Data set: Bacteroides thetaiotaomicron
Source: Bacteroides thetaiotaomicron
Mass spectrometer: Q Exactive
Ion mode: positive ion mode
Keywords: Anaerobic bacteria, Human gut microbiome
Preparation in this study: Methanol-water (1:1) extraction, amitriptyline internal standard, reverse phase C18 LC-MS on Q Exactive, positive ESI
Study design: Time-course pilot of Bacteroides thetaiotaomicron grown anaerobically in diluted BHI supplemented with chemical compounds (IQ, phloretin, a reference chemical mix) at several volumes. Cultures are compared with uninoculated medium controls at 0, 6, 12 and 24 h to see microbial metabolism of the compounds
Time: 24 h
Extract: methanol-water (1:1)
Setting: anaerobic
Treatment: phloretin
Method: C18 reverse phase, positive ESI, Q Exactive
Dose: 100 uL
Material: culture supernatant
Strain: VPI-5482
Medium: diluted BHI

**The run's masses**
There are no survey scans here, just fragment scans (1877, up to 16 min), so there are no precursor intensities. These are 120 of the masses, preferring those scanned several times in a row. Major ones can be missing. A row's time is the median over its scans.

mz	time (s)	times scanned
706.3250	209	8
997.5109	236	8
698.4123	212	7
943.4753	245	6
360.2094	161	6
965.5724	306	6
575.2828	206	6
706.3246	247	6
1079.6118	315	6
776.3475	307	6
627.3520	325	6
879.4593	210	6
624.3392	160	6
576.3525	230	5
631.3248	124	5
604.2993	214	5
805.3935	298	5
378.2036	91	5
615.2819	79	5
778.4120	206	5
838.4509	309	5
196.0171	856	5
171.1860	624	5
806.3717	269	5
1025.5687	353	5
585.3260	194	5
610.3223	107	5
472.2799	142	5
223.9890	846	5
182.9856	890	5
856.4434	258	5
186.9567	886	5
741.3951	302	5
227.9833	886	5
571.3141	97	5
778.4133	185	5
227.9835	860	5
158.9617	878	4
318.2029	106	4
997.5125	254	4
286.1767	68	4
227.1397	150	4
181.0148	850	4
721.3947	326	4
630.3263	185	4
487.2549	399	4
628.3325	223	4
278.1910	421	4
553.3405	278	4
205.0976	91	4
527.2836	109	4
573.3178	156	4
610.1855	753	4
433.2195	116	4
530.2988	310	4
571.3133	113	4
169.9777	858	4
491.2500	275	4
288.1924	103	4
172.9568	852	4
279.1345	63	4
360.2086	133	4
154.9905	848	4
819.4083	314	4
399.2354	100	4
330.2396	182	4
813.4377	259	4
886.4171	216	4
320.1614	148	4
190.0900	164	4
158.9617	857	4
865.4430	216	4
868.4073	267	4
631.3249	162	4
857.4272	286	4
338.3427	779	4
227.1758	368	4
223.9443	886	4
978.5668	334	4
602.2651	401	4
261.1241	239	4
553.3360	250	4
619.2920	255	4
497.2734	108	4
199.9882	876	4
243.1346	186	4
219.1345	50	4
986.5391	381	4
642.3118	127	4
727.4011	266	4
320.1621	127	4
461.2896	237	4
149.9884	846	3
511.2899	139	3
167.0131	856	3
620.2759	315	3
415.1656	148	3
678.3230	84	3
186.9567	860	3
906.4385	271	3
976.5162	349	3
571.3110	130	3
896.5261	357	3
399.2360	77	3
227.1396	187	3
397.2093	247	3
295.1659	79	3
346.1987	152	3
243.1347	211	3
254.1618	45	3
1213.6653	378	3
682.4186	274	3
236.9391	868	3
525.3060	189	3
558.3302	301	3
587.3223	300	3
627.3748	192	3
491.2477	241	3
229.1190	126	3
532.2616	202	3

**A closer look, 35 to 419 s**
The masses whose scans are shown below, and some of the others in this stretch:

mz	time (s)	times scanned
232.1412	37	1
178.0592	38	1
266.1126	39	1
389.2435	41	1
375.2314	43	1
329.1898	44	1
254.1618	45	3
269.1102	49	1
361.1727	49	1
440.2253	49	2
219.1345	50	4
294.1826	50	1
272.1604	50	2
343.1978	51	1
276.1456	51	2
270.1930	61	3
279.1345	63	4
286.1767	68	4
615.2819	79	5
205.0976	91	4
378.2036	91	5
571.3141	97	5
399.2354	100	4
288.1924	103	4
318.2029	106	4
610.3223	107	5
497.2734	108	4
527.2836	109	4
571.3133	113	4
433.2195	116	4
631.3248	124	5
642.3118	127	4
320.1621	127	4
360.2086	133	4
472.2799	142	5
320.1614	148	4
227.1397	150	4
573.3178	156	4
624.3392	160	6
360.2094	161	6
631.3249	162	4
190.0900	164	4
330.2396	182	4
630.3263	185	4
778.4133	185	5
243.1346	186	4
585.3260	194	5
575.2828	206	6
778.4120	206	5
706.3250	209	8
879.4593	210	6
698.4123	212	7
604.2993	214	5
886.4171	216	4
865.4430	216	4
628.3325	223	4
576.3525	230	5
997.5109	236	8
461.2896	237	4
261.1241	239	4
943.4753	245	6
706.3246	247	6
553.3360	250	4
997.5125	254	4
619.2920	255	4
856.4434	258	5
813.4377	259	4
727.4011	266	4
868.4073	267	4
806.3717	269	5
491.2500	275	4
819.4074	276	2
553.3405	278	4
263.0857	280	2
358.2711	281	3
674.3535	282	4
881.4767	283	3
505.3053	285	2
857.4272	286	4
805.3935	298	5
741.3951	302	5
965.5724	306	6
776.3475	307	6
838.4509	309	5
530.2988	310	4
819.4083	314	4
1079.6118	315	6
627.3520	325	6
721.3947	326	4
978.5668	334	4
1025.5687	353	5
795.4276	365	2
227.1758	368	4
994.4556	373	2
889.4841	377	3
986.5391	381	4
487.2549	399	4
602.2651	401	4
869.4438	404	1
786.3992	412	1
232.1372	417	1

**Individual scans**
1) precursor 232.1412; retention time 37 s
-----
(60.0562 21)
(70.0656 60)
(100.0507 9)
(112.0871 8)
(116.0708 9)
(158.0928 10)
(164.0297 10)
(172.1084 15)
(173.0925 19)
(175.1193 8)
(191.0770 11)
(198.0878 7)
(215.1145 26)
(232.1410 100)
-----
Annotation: Tentatively Gly-Arg, N=C(N)NCCCC(NC(=O)CN)C(=O)O or a related isomer (C8H17N5O3, [M+H]+).
Peaks:
232.1410 precursor
215.1145 C8H15N4O3+ loss of NH3
175.1193 C6H15N4O2+ loss of C2H3NO
173.0925 C7H13N2O3+ loss of CH5N3
172.1084 C7H14N3O2+ loss of CH4N2O
158.0928 C6H12N3O2+ loss of C2H6N2O
116.0708 C5H10NO2+ loss of C3H8N4O
112.0871 C5H10N3+ loss of C3H8N2O3
100.0507 C3H6N3O+ loss of C5H12N2O2
70.0656 C4H8N+ loss of C4H10N4O3

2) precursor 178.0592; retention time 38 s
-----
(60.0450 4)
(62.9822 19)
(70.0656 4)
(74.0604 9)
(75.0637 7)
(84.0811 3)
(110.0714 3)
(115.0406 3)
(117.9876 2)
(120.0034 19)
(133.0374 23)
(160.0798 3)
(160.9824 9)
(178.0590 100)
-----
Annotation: The ion is C6H9N3NaO2+. This ion alone may not settle the call.

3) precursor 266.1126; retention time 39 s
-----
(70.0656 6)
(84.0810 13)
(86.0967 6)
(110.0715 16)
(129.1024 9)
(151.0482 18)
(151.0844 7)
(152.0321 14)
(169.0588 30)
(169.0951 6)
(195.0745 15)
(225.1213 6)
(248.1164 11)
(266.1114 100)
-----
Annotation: Best ion formula, uncertain: C10H17N3NaO4+.
Peaks:
266.1114 precursor
195.0745 C7H12N2NaO3+ loss of C3H5NO
169.0951 C6H14N2NaO2+ loss of C4H3NO2
169.0588 C5H10N2NaO3+ loss of C5H7NO
152.0321 C5H7NNaO3+ loss of C5H10N2O
151.0844 C6H12N2NaO+ loss of C4H5NO3
151.0482 C5H8N2NaO2+ loss of C5H9NO2
129.1024 C6H13N2O+ loss of C4H4NNaO3
110.0715 C5H8N3+ loss of C5H9NaO4
86.0967 C5H12N+ loss of C5H5N2NaO4
84.0810 C5H10N+ loss of C5H7N2NaO4
70.0656 C4H8N+ loss of C6H9N2NaO4

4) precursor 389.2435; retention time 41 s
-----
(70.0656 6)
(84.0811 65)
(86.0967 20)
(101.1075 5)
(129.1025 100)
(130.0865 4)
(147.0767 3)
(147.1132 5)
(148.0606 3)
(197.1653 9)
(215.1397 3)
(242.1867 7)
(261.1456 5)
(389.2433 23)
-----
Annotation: Ranked ion formulas (unconfirmed): C22H33N2O4+, score 0.88. The first would be C22H32N2O4 as [M+H]+. Assuming C22H33N2O4+: peaks explained: 197.1653 C11H21N2O+, 147.1132 C6H15N2O2+, 129.1025 C6H13N2O+, 101.1075 C5H13N2+, 86.0967 C5H12N+, 84.0811 C5H10N+, 70.0656 C4H8N+. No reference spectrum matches.

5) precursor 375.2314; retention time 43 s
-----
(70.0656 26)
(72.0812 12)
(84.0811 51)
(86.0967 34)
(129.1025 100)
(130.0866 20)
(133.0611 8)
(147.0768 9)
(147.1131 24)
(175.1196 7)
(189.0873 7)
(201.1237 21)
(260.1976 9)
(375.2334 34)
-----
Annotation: Ranked ion formulas (unconfirmed): C18H35N2O4S+, score 0.71. The first would be C18H34N2O4S as [M+H]+. Assuming C18H35N2O4S+: assigned ions: 201.1237 C9H17N2O3+, 189.0873 C7H13N2O4+, 147.1131 C6H15N2O2+, 147.0768 C5H11N2O3+, 133.0611 C4H9N2O3+, 130.0866 C6H12NO2+, 129.1025 C6H13N2O+, 86.0967 C5H12N+, 84.0811 C5H10N+, 72.0812 C4H10N+, 70.0656 C4H8N+. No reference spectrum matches.

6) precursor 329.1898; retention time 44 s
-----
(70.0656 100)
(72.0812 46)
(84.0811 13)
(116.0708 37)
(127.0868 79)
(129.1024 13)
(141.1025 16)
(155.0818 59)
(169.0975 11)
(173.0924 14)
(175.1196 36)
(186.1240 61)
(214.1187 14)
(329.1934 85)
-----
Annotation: Low-mass fragments fit 173.0924 C7H13N2O3+, 169.0975 C8H13N2O2+, 155.0818 C7H11N2O2+, 141.1025 C7H13N2O+, 129.1024 C6H13N2O+, 127.0868 C6H11N2O+, 116.0708 C5H10NO2+, 84.0811 C5H10N+, 72.0812 C4H10N+, 70.0656 C4H8N+. Commonly read as 70.0656 (proline immonium), though other structures fit. Formula: undetermined. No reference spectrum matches.

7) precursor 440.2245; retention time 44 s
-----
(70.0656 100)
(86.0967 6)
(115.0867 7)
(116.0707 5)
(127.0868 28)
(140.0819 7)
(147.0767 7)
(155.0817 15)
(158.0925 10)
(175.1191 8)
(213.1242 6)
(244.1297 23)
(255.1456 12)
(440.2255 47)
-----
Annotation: Ion C18H30N7O6+, likely [M+H]+ of C18H29N7O6; structure open. A better scan would help confirm this.
Possible structures for C18H29N7O6 [M+H]+ (probability):
13% N=C(N)NCCCC(NC(=O)C1CCCN1C(=O)CNC(=O)C1CCC(=O)N1)C(=O)O (in silico)
87% not listed
Peaks:
440.2255 precursor
255.1456 C11H19N4O3+ loss of C7H11N3O3
244.1297 C10H18N3O4+ loss of C8H12N4O2
213.1242 C10H17N2O3+
175.1191 C6H15N4O2+
158.0925 C6H12N3O2+
155.0817 C7H11N2O2+
147.0767 C5H11N2O3+
140.0819 C6H10N3O+
127.0868 C6H11N2O+
116.0707 C5H10NO2+
115.0867 C5H11N2O+
86.0967 C5H12N+
70.0656 C4H8N+

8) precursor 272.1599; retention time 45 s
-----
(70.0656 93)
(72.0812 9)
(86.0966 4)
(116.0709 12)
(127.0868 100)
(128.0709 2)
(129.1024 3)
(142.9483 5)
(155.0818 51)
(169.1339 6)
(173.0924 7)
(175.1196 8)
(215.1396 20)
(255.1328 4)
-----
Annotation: Tentatively Gly-Pro-Val, CC(C)C(NC(=O)C1CCCN1C(=O)CN)C(=O)O or a related isomer (C12H21N3O4, [M+H]+). Class: Polypeptides.
Peaks:
215.1396 C10H19N2O3+ loss of C2H3NO
173.0924 C7H13N2O3+ loss of C5H9NO
169.1339 C9H17N2O+ loss of C3H5NO3
155.0818 C7H11N2O2+ loss of C5H11NO2
127.0868 C6H11N2O+ loss of C6H11NO3
116.0709 C5H10NO2+ loss of C7H12N2O2
86.0966 C5H12N+ loss of C7H10N2O4
72.0812 C4H10N+
70.0656 C4H8N+

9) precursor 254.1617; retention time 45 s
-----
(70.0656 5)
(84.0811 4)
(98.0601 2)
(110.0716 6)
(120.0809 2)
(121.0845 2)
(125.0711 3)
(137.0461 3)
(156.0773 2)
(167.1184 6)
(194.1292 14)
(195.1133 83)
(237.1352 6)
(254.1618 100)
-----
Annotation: Tentatively Verpacamide A, NC(N)=NCCCC1NC(=O)C2CCCN2C1=O or a related isomer (C11H19N5O2, [M+H]+). Class: Carboxylic acids and derivatives.
Peaks:
254.1618 precursor
237.1352 C11H17N4O2+ loss of NH3
195.1133 C10H15N2O2+ loss of CH5N3
194.1292 C10H16N3O+ loss of CH4N2O
167.1184 C9H15N2O+ loss of C2H5N3O
110.0716 C5H8N3+ loss of C6H12N2O2
84.0811 C5H10N+ loss of C6H10N4O2
70.0656 C4H8N+ loss of C7H12N4O2

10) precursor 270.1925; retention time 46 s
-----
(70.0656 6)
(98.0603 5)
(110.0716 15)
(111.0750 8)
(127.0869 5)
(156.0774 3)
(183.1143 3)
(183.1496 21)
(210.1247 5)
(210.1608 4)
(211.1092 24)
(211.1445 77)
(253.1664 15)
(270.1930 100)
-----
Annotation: Tentatively cyclo(L-Leu-Arg), CC(C)CC1NC(=O)C(CCCNC(=N)N)NC1=O or a related isomer (C12H23N5O2, [M+H]+). Class: Carboxylic acids and derivatives.
Peaks:
270.1930 precursor
253.1664 C12H21N4O2+ loss of NH3
211.1445 C11H19N2O2+ loss of CH5N3
210.1608 C11H20N3O+ loss of CH4N2O
210.1247 C10H16N3O2+ loss of C2H8N2
183.1496 C10H19N2O+ loss of C2H5N3O
156.0774 C6H10N3O2+ loss of C6H14N2
127.0869 C6H11N2O+ loss of C6H13N3O
110.0716 C5H8N3+ loss of C7H16N2O2
98.0603 C5H8NO+ loss of C7H16N4O
70.0656 C4H8N+

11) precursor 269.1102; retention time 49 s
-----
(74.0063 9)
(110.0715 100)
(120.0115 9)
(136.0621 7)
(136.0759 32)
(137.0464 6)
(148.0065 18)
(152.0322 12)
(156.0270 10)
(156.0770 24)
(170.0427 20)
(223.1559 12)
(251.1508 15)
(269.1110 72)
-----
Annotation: Low-mass fragments fit 136.0621 C5H6N5+. Formula: undetermined. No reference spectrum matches.

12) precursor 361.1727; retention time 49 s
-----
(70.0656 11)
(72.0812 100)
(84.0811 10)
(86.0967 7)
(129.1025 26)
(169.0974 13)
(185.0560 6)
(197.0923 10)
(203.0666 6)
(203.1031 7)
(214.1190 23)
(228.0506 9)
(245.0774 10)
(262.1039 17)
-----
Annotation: Tentatively Val-Asn-Glu, CC(C)C(N)C(=O)NC(CC(N)=O)C(=O)NC(CCC(=O)O)C(=O)O or a related isomer (C14H24N4O7, [M+H]+).
Peaks:
262.1039 C9H16N3O6+ loss of C5H9NO
245.0774 C9H13N2O6+ loss of C5H12N2O
228.0506 C9H10NO6+ loss of C5H15N3O
214.1190 C9H16N3O3+ loss of C5H9NO4
203.1031 C8H15N2O4+ loss of C6H10N2O3
203.0666 C7H11N2O5+ loss of C7H14N2O2
197.0923 C9H13N2O3+ loss of C5H12N2O4
185.0560 C7H9N2O4+ loss of C7H16N2O3
169.0974 C8H13N2O2+ loss of C6H12N2O5
129.1025 C6H13N2O+
86.0967 C5H12N+
84.0811 C5H10N+
72.0812 C4H10N+
70.0656 C4H8N+

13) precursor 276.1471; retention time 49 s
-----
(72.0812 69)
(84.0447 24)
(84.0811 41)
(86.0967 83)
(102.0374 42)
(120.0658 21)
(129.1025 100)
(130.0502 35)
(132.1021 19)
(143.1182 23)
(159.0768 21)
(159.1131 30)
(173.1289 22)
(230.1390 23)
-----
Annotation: Low-mass fragments fit 173.1289 C8H17N2O2+, 159.1131 C7H15N2O2+, 143.1182 C7H15N2O+, 132.1021 C6H14NO2+, 129.1025 C6H13N2O+, 86.0967 C5H12N+, 84.0811 C5H10N+, 84.0447 C4H6NO+, 72.0812 C4H10N+. Commonly read as 86.0967 (leucine or isoleucine immonium), 84.0811 (lysine or pipecolate immonium), 84.0447 (glutamate or glutamine fragment), though other structures fit. Formula: undetermined. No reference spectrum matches.

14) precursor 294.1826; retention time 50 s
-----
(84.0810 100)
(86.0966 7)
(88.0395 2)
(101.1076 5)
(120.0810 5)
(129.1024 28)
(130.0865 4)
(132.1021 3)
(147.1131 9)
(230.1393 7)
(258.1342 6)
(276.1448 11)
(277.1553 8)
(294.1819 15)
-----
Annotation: Tentatively Lysylphenylalanine, NCCCCC(N)C(=O)NC(Cc1ccccc1)C(=O)O or a related isomer (C15H23N3O3, [M+H]+).
Peaks:
294.1819 precursor
277.1553 C15H21N2O3+ loss of NH3
147.1131 C6H15N2O2+ loss of C9H9NO
130.0865 C6H12NO2+ loss of C9H12N2O
129.1024 C6H13N2O+ loss of C9H11NO2
120.0810 C8H10N+ loss of C7H14N2O3
101.1076 C5H13N2+ loss of C10H11NO3
86.0966 C5H12N+
84.0810 C5H10N+

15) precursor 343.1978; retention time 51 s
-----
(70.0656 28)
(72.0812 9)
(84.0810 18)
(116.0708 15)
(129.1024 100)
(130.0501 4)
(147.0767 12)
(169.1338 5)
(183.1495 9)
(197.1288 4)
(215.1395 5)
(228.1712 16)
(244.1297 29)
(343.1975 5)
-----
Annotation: Ion C15H27N4O5+, likely [M+H]+ of C15H26N4O5; structure open.
Peaks:
343.1975 precursor
244.1297 C10H18N3O4+ loss of C5H9NO
228.1712 C11H22N3O2+ loss of C4H5NO3
215.1395 C10H19N2O3+ loss of C5H8N2O2
183.1495 C10H19N2O+ loss of C5H8N2O4
169.1338 C9H17N2O+ loss of C6H10N2O4
147.0767 C5H11N2O3+ loss of C10H16N2O2
130.0501 C5H8NO3+
129.1024 C6H13N2O+
116.0708 C5H10NO2+
84.0810 C5H10N+
72.0812 C4H10N+
70.0656 C4H8N+

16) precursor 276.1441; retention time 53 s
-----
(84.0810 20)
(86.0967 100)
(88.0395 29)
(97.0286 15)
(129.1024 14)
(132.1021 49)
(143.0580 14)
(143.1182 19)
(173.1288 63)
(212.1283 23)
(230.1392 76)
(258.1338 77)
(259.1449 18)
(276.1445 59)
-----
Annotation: Tentatively Verpacamide A, NC(N)=NCCCC1NC(=O)C2CCCN2C1=O or a related isomer (C11H19N5O2, [M+Na]+). Class: Carboxylic acids and derivatives. This ion alone may not settle the call.
Peaks:
276.1445 precursor
258.1338 C11H17N5NaO+ loss of H2O
173.1288 C8H17N2O2+ loss of C3H2N3Na
143.1182 C7H15N2O+ loss of C4H4N3NaO
143.0580 C7H8N2Na+ loss of C4H11N3O2
132.1021 C6H14NO2+ loss of C5H5N4Na
129.1024 C6H13N2O+ loss of C5H6N3NaO
97.0286 C5H5O2+ loss of C6H14N5Na
88.0395 C3H6NO2+ loss of C8H13N4Na
86.0967 C5H12N+ loss of C6H7N4NaO2
84.0810 C5H10N+ loss of C6H9N4NaO2

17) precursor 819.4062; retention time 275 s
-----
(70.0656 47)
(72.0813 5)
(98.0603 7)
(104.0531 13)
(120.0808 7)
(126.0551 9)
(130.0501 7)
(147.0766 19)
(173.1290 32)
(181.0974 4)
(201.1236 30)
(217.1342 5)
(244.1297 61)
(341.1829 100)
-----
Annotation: Best ion formula, uncertain: C38H59N8O10S+.
Peaks:
244.1297 C10H18N3O4+
217.1342 C13H17N2O+
201.1236 C9H17N2O3+
173.1290 C8H17N2O2+
147.0766 C5H11N2O3+
130.0501 C5H8NO3+
126.0551 C6H8NO2+
120.0808 C8H10N+
104.0531 C4H10NS+
98.0603 C5H8NO+
72.0813 C4H10N+
70.0656 C4H8N+

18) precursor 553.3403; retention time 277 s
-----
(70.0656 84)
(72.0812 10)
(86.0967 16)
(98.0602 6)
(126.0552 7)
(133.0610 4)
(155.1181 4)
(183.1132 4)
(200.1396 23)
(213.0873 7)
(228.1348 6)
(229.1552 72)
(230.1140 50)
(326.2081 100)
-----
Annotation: Low-mass fragments fit 126.0552 C6H8NO2+, 98.0602 C5H8NO+, 86.0967 C5H12N+, 72.0812 C4H10N+, 70.0656 C4H8N+. Commonly read as 86.0967 (leucine or isoleucine immonium), 70.0656 (proline immonium), though other structures fit. Ranked ion formulas (unconfirmed): C31H45N4O5+, score 0.16. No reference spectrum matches.

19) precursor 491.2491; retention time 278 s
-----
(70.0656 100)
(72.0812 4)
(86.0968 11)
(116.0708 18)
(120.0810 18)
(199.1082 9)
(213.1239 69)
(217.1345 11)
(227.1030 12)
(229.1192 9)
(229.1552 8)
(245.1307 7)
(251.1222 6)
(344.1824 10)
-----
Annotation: Best ion formula, uncertain: C24H35N4O7+. A better scan would help confirm this.
Possible structures for C24H34N4O7 [M+H]+ (probability):
14% CC(C)C(NC(=O)C(CCC(=O)O)NC(=O)C1CCCN1C(=O)C(N)Cc1ccccc1)C(=O)O (in silico)
86% not listed
Peaks:
344.1824 C15H26N3O6+ loss of C9H9NO
229.1552 C11H21N2O3+
229.1192 C10H17N2O4+
227.1030 C10H15N2O4+
217.1345 C13H17N2O+
213.1239 C10H17N2O3+
199.1082 C9H15N2O3+
120.0810 C8H10N+
116.0708 C5H10NO2+
86.0968 C5H12N+
72.0812 C4H10N+
70.0656 C4H8N+

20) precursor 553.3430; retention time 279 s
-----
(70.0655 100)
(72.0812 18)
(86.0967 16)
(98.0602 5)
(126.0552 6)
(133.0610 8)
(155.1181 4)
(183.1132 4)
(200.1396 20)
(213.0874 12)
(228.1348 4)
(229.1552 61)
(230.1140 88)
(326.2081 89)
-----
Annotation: Low-mass fragments fit 126.0552 C6H8NO2+, 98.0602 C5H8NO+, 86.0967 C5H12N+, 72.0812 C4H10N+, 70.0655 C4H8N+. Commonly read as 86.0967 (leucine or isoleucine immonium), 70.0655 (proline immonium), though other structures fit. Ranked ion formulas (unconfirmed): C28H49N4O5S+, score 0.20. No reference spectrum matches.

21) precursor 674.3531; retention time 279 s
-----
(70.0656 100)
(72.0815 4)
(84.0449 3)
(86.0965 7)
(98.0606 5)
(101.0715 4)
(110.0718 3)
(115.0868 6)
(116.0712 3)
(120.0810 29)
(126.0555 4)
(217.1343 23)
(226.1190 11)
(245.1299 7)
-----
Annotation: Tentatively CC(C)C(NC(=O)C(CO)NC(=O)C(CCC(N)=O)NC(=O)C1CCCN1C(=O)C1CCCN1C(=O)C(N)Cc1ccccc1)C(=O)O or a related isomer (C32H47N7O9, [M+H]+).
Peaks:
245.1299 C14H17N2O2+
226.1190 C10H16N3O3+
217.1343 C13H17N2O+
126.0555 C6H8NO2+
120.0810 C8H10N+
115.0868 C5H11N2O+
98.0606 C5H8NO+
86.0965 C5H12N+
70.0656 C4H8N+

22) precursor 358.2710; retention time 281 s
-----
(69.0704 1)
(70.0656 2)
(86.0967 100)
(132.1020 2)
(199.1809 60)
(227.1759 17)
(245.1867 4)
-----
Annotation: Ion C18H36N3O4+, likely [M+H]+ of C18H35N3O4; structure open.
Possible structures for C18H35N3O4 [M+H]+ (probability):
15% Leu-leu-leu, CC(C)CC(N)C(=O)NC(CC(C)C)C(=O)NC(CC(C)C)C(=O)O
4% Ile-Ile-Ile, CCC(C)C(N)C(=O)NC(C(=O)NC(C(=O)O)C(C)CC)C(C)CC
81% not listed
Peaks:
245.1867 C12H25N2O3+ loss of C6H11NO
227.1759 C12H23N2O2+ loss of C6H13NO2
199.1809 C11H23N2O+ loss of C7H13NO3
86.0967 C5H12N+

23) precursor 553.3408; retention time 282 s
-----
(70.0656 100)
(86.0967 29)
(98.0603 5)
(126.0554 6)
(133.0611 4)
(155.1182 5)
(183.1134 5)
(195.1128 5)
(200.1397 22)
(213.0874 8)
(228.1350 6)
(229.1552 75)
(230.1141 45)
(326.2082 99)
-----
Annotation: Low-mass fragments fit 126.0554 C6H8NO2+, 98.0603 C5H8NO+, 86.0967 C5H12N+, 70.0656 C4H8N+. Commonly read as 86.0967 (leucine or isoleucine immonium), 70.0656 (proline immonium), though other structures fit. Formula: undetermined. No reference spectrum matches.

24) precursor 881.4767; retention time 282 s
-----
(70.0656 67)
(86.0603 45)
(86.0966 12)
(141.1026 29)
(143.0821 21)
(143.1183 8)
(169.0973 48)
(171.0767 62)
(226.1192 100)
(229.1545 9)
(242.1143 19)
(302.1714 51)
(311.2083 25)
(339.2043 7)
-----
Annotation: Low-mass fragments fit 171.0767 C7H11N2O3+, 169.0973 C8H13N2O2+, 143.1183 C7H15N2O+, 143.0821 C6H11N2O2+, 141.1026 C7H13N2O+, 86.0966 C5H12N+, 86.0603 C4H8NO+, 70.0656 C4H8N+. Commonly read as 70.0656 (proline immonium), though other structures fit. Formula: undetermined. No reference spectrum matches.

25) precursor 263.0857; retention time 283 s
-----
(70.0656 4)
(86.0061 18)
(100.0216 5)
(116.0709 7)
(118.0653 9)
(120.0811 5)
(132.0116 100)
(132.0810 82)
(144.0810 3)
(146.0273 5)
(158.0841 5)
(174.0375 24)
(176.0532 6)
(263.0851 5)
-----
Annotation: [M+H]+ of C13H14N2O2S; best candidate, uncertain: 2-(1H-indol-3-ylmethyl)-1,3-thiazolidine-4-carboxylic acid, O=C(O)C1CSC(Cc2c[nH]c3ccccc23)N1.
Possible structures for C13H14N2O2S [M+H]+ (probability):
54% 2-(1H-indol-3-ylmethyl)-1,3-thiazolidine-4-carboxylic acid, O=C(O)C1CSC(Cc2c[nH]c3ccccc23)N1
46% not listed
Peaks:
263.0851 precursor
176.0532 C10H10NS+ loss of C3H5NO2
174.0375 C10H8NS+ loss of C3H7NO2
146.0273 C5H8NO2S+ loss of C8H7N
132.0810 C9H10N+ loss of C4H5NO2S
132.0116 C4H6NO2S+ loss of C9H9N
120.0811 C8H10N+ loss of C5H5NO2S
118.0653 C8H8N+ loss of C5H7NO2S
116.0709 C5H10NO2+ loss of C8H5NS
100.0216 C4H6NS+ loss of C9H9NO2
86.0061 C3H4NS+ loss of C10H11NO2
70.0656 C4H8N+ loss of C9H7NO2S

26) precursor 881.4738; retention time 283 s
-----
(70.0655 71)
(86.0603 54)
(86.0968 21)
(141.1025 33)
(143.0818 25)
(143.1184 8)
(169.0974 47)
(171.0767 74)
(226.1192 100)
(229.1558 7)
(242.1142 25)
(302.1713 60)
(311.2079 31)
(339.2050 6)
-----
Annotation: Low-mass fragments fit 171.0767 C7H11N2O3+, 169.0974 C8H13N2O2+, 143.1184 C7H15N2O+, 143.0818 C6H11N2O2+, 141.1025 C7H13N2O+, 86.0968 C5H12N+, 86.0603 C4H8NO+, 70.0655 C4H8N+. Commonly read as 86.0968 (leucine or isoleucine immonium), 70.0655 (proline immonium), though other structures fit. Formula: undetermined. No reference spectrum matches.

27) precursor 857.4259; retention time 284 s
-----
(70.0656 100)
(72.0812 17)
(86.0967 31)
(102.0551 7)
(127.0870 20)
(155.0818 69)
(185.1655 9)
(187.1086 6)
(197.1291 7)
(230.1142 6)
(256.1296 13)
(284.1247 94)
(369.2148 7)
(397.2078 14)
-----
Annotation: Low-mass fragments fit 155.0818 C7H11N2O2+, 127.0870 C6H11N2O+, 102.0551 C4H8NO2+, 86.0967 C5H12N+, 72.0812 C4H10N+, 70.0656 C4H8N+. Commonly read as 86.0967 (leucine or isoleucine immonium), 70.0656 (proline immonium), though other structures fit. Formula: undetermined. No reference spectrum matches.

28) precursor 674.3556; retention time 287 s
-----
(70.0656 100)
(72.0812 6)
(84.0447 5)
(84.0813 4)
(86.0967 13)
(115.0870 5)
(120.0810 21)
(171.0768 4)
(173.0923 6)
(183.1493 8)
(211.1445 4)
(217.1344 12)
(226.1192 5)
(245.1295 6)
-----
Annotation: Tentatively CC(C)C(NC(=O)C(CO)NC(=O)C(CCC(N)=O)NC(=O)C1CCCN1C(=O)C1CCCN1C(=O)C(N)Cc1ccccc1)C(=O)O or a related isomer (C32H47N7O9, [M+H]+).
Peaks:
245.1295 C14H17N2O2+
226.1192 C10H16N3O3+
217.1344 C13H17N2O+
211.1445 C11H19N2O2+
183.1493 C10H19N2O+
173.0923 C7H13N2O3+
171.0768 C7H11N2O3+
120.0810 C8H10N+
115.0870 C5H11N2O+
86.0967 C5H12N+
84.0447 C4H6NO+
72.0812 C4H10N+
70.0656 C4H8N+

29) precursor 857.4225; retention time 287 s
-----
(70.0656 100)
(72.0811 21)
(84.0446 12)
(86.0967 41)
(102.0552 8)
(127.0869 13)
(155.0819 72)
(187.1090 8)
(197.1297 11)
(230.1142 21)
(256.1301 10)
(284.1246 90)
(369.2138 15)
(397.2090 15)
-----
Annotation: Low-mass fragments fit 155.0819 C7H11N2O2+, 127.0869 C6H11N2O+, 102.0552 C4H8NO2+, 86.0967 C5H12N+, 84.0446 C4H6NO+, 72.0811 C4H10N+, 70.0656 C4H8N+. Commonly read as 86.0967 (leucine or isoleucine immonium), 70.0656 (proline immonium), though other structures fit. Formula: undetermined. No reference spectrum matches.

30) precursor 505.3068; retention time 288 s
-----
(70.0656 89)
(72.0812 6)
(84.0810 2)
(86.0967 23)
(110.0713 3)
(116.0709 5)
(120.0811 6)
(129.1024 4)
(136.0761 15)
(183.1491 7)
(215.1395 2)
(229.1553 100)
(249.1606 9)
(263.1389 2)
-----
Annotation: Low-mass fragments fit 136.0761 C8H10NO+, 120.0811 C8H10N+, 116.0709 C5H10NO2+, 86.0967 C5H12N+, 72.0812 C4H10N+, 70.0656 C4H8N+. Commonly read as 136.0761 (tyrosine immonium), 86.0967 (leucine or isoleucine immonium), 70.0656 (proline immonium), though other structures fit. Ranked ion formulas (unconfirmed): C31H41N2O4+, score 0.47. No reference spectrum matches.

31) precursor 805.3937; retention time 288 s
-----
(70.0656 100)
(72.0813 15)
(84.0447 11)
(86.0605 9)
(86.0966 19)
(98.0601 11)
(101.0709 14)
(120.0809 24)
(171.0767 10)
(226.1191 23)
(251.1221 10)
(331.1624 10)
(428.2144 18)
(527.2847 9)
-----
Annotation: Ion C37H57N8O10S+, likely [M+H]+ of C37H56N8O10S; structure open. A better scan would help confirm this.
Peaks:
226.1191 C10H16N3O3+
171.0767 C7H11N2O3+
120.0809 C8H10N+
101.0709 C4H9N2O+
98.0601 C5H8NO+
86.0966 C5H12N+
86.0605 C4H8NO+
84.0447 C4H6NO+
72.0813 C4H10N+
70.0656 C4H8N+

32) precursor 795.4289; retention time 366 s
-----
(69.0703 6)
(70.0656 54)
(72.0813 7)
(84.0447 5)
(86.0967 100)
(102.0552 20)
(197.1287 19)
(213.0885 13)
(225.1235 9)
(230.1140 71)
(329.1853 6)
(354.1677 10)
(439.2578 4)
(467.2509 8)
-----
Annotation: Ion C36H59N8O12+, likely [M+H]+ of C36H58N8O12; structure open.
Peaks:
230.1140 C9H16N3O4+
225.1235 C11H17N2O3+
213.0885 C10H9N6+
197.1287 C10H17N2O2+
102.0552 C4H8NO2+
86.0967 C5H12N+
84.0447 C4H6NO+
72.0813 C4H10N+
70.0656 C4H8N+
69.0703 C5H9+

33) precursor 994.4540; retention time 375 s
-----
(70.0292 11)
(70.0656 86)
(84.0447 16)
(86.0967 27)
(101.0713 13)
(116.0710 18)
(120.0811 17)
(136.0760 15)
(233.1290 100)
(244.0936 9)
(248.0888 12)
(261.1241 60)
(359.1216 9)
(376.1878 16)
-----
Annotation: Low-mass fragments fit 136.0760 C8H10NO+, 120.0811 C8H10N+, 116.0710 C5H10NO2+, 101.0713 C4H9N2O+, 86.0967 C5H12N+, 84.0447 C4H6NO+, 70.0656 C4H8N+, 70.0292 C3H4NO+. Commonly read as 120.0811 (phenylalanine immonium), 86.0967 (leucine or isoleucine immonium), 84.0447 (glutamate or glutamine fragment), though other structures fit. Formula: undetermined. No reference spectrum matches.

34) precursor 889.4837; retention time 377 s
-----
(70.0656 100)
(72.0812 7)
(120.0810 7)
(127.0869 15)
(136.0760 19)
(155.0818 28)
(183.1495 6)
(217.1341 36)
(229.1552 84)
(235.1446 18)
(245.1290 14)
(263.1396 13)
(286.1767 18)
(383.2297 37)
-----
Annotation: Tentatively CCC(C)C(NC(=O)C1CCCN1C(=O)CNC(=O)C1CCCN1C(=O)C(Cc1ccccc1)NC(=O)C1CCCN1C(=O)C(Cc1ccc(O)cc1)NC(=O)C(N)C(C)C)C(=O)O or a related isomer (C46H64N8O10, [M+H]+).
Possible structures for C46H64N8O10 [M+H]+ (probability):
23% CCC(C)C(NC(=O)C1CCCN1C(=O)CNC(=O)C1CCCN1C(=O)C(Cc1ccccc1)NC(=O)C1CCCN1C(=O)C(Cc1ccc(O)cc1)NC(=O)C(N)C(C)C)C(=O)O
3% CCC(C)C(NC(=O)C1CCCN1C(=O)CNC(=O)C1CCCN1C(=O)C(Cc1ccccc1)NC(=O)C1CCCN1C(=O)C(NC(=O)C(N)Cc1ccc(O)cc1)C(C)C)C(=O)O (in silico)
74% not listed
Peaks:
286.1767 C13H24N3O4+
263.1396 C14H19N2O3+
245.1290 C14H17N2O2+
235.1446 C13H19N2O2+
229.1552 C11H21N2O3+
217.1341 C13H17N2O+
183.1495 C10H19N2O+
155.0818 C7H11N2O2+
136.0760 C8H10NO+
127.0869 C6H11N2O+
120.0810 C8H10N+
72.0812 C4H10N+
70.0656 C4H8N+

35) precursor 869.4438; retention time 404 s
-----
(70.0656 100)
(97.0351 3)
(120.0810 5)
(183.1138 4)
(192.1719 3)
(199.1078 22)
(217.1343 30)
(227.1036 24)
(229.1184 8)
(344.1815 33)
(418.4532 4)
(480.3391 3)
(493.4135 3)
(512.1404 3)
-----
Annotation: Ion C42H61N8O12+, likely [M+H]+ of C42H60N8O12; structure open.
Peaks:
344.1815 C15H26N3O6+
229.1184 C10H17N2O4+
217.1343 C13H17N2O+
199.1078 C9H15N2O3+
120.0810 C8H10N+
70.0656 C4H8N+

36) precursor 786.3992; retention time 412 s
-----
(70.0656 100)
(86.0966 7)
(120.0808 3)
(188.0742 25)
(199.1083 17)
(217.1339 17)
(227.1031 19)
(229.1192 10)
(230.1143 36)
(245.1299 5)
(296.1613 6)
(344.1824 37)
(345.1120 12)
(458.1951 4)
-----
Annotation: Low-mass fragments fit 86.0966 C5H12N+, 70.0656 C4H8N+. Commonly read as 70.0656 (proline immonium), though other structures fit. Formula: undetermined. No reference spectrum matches.

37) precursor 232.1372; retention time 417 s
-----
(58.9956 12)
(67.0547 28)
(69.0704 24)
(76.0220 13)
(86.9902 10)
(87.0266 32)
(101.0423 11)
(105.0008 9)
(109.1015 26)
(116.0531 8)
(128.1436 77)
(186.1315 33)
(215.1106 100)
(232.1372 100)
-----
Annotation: Likely 2-heptyl-1,3-thiazolidine-4-carboxylic acid, CCCCCCCC1NC(C(=O)O)CS1 (C11H21NO2S, [M+H]+).
Possible structures for C11H21NO2S [M+H]+ (probability):
71% 2-heptyl-1,3-thiazolidine-4-carboxylic acid, CCCCCCCC1NC(C(=O)O)CS1
3% 2-heptan-3-yl-1,3-thiazolidine-4-carboxylic acid, CCCCC(CC)C1NC(C(=O)O)CS1
26% not listed
Peaks:
232.1372 precursor
215.1106 C11H19O2S+ loss of NH3
186.1315 C10H20NS+ loss of CH2O2
128.1436 C8H18N+ loss of C3H4O2S
116.0531 C5H10NS+ loss of C6H12O2
109.1015 C8H13+ loss of C3H9NO2S
105.0008 C3H5O2S+ loss of C8H17N
101.0423 C5H9S+ loss of C6H13NO2
87.0266 C4H7S+ loss of C7H15NO2
86.9902 C3H3OS+ loss of C8H19NO
76.0220 C2H6NS+ loss of C9H16O2
69.0704 C5H9+ loss of C6H13NO2S
67.0547 C5H7+ loss of C6H15NO2S
58.9956 C2H3S+ loss of C9H19NO2

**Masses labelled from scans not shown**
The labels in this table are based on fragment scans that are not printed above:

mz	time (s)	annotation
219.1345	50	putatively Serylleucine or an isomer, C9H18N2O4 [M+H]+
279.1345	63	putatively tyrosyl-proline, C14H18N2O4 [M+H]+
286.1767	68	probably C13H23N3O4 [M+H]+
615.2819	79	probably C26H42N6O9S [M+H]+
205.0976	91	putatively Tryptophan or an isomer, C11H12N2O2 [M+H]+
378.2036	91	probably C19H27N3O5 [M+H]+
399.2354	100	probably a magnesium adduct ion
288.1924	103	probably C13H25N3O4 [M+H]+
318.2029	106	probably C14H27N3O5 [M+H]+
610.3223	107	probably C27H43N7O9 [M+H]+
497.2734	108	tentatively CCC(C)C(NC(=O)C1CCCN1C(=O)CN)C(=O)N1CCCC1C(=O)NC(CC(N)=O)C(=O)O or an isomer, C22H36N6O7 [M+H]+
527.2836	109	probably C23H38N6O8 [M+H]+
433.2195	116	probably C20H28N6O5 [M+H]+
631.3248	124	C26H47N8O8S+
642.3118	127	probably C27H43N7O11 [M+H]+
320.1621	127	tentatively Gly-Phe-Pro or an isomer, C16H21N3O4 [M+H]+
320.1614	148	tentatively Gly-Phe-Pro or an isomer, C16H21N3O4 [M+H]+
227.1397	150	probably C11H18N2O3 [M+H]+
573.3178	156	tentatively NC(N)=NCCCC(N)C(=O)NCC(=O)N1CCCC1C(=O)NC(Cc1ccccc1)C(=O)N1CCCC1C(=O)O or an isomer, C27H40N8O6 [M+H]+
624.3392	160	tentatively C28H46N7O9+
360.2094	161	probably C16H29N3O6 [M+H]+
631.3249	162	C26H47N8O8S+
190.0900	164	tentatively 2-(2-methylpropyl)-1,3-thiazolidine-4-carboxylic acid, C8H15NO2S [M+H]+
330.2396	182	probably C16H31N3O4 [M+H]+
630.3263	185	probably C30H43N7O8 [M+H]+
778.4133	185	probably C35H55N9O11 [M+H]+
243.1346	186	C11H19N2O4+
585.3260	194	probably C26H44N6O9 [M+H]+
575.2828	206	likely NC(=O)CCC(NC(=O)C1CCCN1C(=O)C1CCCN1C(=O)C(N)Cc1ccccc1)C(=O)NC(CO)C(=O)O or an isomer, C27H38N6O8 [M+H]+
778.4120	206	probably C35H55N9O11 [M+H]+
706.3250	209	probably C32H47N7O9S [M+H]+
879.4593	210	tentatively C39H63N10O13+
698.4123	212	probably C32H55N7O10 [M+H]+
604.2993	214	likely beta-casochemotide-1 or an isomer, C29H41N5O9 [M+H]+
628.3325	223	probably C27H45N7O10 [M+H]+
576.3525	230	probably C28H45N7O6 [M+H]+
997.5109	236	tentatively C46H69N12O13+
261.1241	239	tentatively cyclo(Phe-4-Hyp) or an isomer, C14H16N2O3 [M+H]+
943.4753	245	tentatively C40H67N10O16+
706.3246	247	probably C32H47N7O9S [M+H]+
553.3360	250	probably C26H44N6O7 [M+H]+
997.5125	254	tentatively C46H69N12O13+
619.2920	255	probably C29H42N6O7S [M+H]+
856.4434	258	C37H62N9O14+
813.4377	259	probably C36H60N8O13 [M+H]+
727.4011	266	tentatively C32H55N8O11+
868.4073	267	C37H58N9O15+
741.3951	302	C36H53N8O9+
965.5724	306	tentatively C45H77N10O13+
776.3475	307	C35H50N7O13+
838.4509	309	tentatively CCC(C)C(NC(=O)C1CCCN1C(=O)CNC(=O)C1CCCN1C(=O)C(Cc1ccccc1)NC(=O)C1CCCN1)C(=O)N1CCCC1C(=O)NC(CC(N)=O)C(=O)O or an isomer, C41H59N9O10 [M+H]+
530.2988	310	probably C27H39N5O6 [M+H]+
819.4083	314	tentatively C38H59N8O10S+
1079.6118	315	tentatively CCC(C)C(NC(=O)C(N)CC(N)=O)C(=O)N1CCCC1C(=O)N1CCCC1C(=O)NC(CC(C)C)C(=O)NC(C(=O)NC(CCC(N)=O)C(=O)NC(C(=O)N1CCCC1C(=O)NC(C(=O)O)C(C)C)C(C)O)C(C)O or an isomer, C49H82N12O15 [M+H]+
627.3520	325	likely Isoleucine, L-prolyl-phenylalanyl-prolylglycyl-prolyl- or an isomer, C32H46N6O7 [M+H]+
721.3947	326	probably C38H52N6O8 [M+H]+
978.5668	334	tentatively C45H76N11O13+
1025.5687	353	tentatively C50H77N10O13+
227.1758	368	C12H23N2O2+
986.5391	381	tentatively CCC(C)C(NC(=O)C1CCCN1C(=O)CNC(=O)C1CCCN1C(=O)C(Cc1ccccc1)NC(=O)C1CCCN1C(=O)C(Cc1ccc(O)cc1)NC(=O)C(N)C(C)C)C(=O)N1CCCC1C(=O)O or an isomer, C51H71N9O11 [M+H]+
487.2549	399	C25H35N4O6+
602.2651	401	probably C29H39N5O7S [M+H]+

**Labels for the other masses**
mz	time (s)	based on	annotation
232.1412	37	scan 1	tentatively Gly-Arg or an isomer, C8H17N5O3 [M+H]+
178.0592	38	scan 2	probably C6H9N3NaO2+
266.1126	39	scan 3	tentatively C10H17N3NaO4+
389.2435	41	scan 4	unknown
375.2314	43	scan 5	unknown
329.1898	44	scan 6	unknown
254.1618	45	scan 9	tentatively Verpacamide A or an isomer, C11H19N5O2 [M+H]+
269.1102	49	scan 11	unknown
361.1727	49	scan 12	tentatively Val-Asn-Glu or an isomer, C14H24N4O7 [M+H]+
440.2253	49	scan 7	probably C18H29N7O6 [M+H]+
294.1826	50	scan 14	tentatively Lysylphenylalanine or an isomer, C15H23N3O3 [M+H]+
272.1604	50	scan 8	tentatively Gly-Pro-Val or an isomer, C12H21N3O4 [M+H]+
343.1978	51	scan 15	probably C15H26N4O5 [M+H]+
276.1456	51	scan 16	tentatively Verpacamide A or an isomer, C11H19N5O2 [M+Na]+
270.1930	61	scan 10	tentatively cyclo(L-Leu-Arg) or an isomer, C12H23N5O2 [M+H]+
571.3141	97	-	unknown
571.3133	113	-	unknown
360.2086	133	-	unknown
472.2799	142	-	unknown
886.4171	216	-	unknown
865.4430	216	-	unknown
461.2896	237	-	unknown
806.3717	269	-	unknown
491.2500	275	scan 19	tentatively C24H35N4O7+
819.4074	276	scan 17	tentatively C38H59N8O10S+
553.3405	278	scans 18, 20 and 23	unknown
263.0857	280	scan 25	tentatively 2-(1H-indol-3-ylmethyl)-1,3-thiazolidine-4-carboxylic acid, C13H14N2O2S [M+H]+
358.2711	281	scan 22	probably C18H35N3O4 [M+H]+
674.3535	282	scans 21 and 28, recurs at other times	tentatively CC(C)C(NC(=O)C(CO)NC(=O)C(CCC(N)=O)NC(=O)C1CCCN1C(=O)C1CCCN1C(=O)C(N)Cc1ccccc1)C(=O)O or an isomer, C32H47N7O9 [M+H]+ (perhaps background, or a peak's tail)
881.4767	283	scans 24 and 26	unknown
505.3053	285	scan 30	unknown
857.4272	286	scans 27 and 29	unknown
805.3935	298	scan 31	probably C37H56N8O10S [M+H]+
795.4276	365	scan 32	probably C36H58N8O12 [M+H]+
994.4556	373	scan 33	unknown
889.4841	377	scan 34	tentatively CCC(C)C(NC(=O)C1CCCN1C(=O)CNC(=O)C1CCCN1C(=O)C(Cc1ccccc1)NC(=O)C1CCCN1C(=O)C(Cc1ccc(O)cc1)NC(=O)C(N)C(C)C)C(=O)O or an isomer, C46H64N8O10 [M+H]+
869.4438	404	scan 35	probably C42H60N8O12 [M+H]+
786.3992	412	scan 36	unknown
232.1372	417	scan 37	likely 2-heptyl-1,3-thiazolidine-4-carboxylic acid, C11H21NO2S [M+H]+